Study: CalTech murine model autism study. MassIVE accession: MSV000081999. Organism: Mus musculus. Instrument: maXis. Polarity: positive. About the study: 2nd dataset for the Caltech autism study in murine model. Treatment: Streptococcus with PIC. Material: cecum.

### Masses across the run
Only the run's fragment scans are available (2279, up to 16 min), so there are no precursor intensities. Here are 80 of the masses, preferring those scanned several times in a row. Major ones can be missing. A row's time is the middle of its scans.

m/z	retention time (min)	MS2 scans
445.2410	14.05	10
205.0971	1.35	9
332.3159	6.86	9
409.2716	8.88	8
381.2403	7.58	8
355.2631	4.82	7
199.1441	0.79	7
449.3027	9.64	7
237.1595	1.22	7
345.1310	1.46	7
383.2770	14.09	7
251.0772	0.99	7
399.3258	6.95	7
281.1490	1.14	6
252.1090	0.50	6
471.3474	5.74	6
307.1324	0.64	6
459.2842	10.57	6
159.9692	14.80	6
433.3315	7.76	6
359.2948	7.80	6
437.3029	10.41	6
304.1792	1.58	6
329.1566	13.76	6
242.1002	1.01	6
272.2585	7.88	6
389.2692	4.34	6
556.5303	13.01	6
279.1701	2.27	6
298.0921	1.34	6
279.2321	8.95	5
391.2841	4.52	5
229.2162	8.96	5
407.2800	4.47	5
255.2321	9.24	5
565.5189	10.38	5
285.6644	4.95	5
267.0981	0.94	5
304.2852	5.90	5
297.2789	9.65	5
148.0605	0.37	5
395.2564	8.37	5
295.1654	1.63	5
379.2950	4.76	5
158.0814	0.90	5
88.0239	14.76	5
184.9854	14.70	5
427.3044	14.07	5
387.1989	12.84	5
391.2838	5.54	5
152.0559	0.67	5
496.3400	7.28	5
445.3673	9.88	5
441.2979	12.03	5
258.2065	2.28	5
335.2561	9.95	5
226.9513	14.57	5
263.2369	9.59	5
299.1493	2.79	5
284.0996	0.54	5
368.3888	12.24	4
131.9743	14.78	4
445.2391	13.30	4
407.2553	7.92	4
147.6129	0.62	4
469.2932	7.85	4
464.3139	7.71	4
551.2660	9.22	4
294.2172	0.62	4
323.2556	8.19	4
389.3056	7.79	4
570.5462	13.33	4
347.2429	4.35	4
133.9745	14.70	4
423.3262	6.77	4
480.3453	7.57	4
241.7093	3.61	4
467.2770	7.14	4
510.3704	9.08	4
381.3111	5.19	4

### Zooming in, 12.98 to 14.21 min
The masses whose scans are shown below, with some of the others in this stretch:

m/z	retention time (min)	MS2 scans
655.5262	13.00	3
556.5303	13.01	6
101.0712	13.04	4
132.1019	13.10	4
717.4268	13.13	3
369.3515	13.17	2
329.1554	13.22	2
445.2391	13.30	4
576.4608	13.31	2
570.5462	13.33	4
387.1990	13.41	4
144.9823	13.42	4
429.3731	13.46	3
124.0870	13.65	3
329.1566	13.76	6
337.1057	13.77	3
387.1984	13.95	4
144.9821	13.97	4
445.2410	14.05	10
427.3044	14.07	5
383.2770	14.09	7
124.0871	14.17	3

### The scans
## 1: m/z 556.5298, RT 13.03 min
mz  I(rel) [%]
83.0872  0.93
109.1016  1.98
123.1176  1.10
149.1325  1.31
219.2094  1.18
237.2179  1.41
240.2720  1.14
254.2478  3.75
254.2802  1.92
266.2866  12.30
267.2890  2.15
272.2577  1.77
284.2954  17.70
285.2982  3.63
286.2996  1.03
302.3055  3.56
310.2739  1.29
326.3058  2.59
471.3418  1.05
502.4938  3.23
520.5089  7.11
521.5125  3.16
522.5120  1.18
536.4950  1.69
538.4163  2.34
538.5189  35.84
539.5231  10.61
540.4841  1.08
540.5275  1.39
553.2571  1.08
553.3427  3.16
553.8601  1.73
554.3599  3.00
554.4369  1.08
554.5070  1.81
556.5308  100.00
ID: Probably Cer 34:0;O3, C34H69NO4, as [M+H]+. (p = 0.85).
Peak assignments: m/z 556.5308 C34H70NO4+ precursor; m/z 538.5189 C34H68NO3+; m/z 520.5089 C34H66NO2+; m/z 326.3058 C20H40NO2+; m/z 302.3055 C18H40NO2+; m/z 284.2954 C18H38NO+; m/z 272.2577 C16H34NO2+; m/z 254.2478 C16H32NO+; m/z 109.1016 C8H13+

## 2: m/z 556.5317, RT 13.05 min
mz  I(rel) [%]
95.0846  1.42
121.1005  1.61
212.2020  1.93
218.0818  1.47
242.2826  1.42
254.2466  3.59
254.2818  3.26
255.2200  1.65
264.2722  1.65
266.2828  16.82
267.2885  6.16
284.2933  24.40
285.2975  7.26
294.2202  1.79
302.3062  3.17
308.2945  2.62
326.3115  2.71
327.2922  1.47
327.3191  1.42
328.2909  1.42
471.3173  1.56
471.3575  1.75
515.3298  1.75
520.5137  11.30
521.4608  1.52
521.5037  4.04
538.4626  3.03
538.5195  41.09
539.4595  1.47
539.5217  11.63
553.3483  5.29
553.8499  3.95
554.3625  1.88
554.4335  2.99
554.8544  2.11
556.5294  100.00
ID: Tentatively the lipid Cer 34:0;O3 (C34H69NO4, [M+H]+). A better scan would help confirm this. (p = 0.54).
Peak assignments: m/z 556.5294 C34H70NO4+ precursor; m/z 538.5195 C34H68NO3+; m/z 302.3062 C18H40NO2+; m/z 284.2933 C18H38NO+; m/z 266.2828 C18H36N+; m/z 254.2466 C16H32NO+; m/z 212.2020 C13H26NO+

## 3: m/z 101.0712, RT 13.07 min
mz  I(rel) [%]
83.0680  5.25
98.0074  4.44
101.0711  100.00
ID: Ion formula probably C4H9N2O+.

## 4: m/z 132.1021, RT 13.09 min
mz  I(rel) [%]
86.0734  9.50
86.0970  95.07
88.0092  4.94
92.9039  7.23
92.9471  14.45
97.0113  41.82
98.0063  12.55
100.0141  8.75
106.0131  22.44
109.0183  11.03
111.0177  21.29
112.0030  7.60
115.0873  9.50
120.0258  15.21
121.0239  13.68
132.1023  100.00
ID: Tentatively Leucine, CC(C)CC(N)C(=O)O or a related isomer (C6H13NO2, [M+H]+).

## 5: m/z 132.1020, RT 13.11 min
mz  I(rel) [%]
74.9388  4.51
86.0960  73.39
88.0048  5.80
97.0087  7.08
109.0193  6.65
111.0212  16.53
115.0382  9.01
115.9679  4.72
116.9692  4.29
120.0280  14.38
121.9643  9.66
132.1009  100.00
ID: Tentatively Leucine, CC(C)CC(N)C(=O)O or a related isomer (C6H13NO2, [M+H]+). (p = 0.61).
Peak assignments: m/z 132.1009 C6H14NO2+ precursor; m/z 86.0960 C5H12N+

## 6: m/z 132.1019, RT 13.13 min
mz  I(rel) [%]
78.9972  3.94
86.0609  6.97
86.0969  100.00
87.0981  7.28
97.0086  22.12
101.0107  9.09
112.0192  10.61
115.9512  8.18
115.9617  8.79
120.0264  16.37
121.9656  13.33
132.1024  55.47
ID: Tentatively Leucine, CC(C)CC(N)C(=O)O or a related isomer (C6H13NO2, [M+H]+). (p = 0.50).
Peak assignments: m/z 132.1024 C6H14NO2+ precursor; m/z 86.0969 C5H12N+; m/z 86.0609 C4H8NO+

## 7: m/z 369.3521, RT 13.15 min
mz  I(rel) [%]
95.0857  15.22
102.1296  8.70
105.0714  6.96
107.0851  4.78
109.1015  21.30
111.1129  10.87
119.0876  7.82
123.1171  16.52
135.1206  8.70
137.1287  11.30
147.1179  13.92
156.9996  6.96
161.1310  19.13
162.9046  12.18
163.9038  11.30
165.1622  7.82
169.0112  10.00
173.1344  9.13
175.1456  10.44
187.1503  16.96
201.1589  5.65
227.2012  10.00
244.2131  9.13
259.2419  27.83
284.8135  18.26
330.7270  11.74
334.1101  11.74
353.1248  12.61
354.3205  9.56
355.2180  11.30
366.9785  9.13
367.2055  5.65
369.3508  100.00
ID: Tentatively Cholesterol, CC(C)CCCC(C)C1CCC2C3CC=C4CC(O)CCC4(C)C3CCC12C or a related isomer (C27H46O, [M+H-H2O]+).

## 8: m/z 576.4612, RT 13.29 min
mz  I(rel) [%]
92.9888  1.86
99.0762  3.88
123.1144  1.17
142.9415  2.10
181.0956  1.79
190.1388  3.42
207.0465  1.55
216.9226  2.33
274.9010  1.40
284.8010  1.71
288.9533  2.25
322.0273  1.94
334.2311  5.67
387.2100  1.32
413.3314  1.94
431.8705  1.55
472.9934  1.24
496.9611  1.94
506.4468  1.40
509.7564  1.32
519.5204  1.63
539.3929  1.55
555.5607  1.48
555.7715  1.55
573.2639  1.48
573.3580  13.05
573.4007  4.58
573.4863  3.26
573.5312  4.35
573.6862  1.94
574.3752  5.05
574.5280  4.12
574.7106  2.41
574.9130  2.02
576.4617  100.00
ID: Ion formula probably C33H63NNaO5+. Another ion of the same compound would help confirm this.

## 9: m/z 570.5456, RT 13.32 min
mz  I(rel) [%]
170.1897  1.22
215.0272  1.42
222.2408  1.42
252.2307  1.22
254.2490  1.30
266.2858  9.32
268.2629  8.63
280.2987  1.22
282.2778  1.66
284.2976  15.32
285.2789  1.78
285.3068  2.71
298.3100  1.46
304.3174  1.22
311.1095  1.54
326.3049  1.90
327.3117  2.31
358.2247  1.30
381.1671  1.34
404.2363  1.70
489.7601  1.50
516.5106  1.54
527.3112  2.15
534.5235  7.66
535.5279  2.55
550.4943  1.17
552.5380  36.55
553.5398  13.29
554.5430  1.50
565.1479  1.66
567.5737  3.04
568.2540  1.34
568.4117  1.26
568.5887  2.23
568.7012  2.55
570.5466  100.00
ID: Lipid Cer 35:0;O3 (C35H71NO4, [M+H]+); chains and positions are not fixed. (p = 0.93).
Peak assignments: m/z 570.5466 C35H72NO4+ precursor; m/z 552.5380 C35H70NO3+; m/z 534.5235 C35H68NO2+; m/z 516.5106 C35H66NO+; m/z 326.3049 C20H40NO2+; m/z 285.2789 C18H37O2+; m/z 282.2778 C18H36NO+; m/z 268.2629 C17H34NO+; m/z 266.2858 C18H36N+

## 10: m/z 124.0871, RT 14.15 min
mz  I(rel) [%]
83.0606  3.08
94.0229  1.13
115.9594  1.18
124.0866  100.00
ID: Ion formula C6H10N3+; adduct and structure open. (p = 0.98).
Peak assignments: m/z 124.0866 C6H10N3+ precursor; m/z 83.0606 C4H7N2+

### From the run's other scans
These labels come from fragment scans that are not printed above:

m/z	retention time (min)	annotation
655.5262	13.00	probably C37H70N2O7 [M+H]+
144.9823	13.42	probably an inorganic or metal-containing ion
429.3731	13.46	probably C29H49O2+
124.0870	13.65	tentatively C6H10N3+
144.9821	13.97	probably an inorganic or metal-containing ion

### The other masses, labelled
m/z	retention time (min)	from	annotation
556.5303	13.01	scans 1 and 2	likely Cer 34:0;O3, C34H69NO4 [M+H]+
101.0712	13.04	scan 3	tentatively C4H9N2O+
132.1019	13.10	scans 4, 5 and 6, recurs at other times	tentatively Leucine or an isomer, C6H13NO2 [M+H]+ (perhaps background, or a peak's tail)
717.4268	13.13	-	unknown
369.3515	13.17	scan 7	tentatively Cholesterol or an isomer, C27H46O [M+H-H2O]+
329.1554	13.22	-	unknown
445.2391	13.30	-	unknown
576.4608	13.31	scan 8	tentatively C33H63NNaO5+
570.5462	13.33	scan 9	Cer 35:0;O3, C35H71NO4 [M+H]+
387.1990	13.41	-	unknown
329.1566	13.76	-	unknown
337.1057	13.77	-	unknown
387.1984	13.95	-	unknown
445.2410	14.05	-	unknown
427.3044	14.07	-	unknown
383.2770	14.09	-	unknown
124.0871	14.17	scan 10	C6H10N3+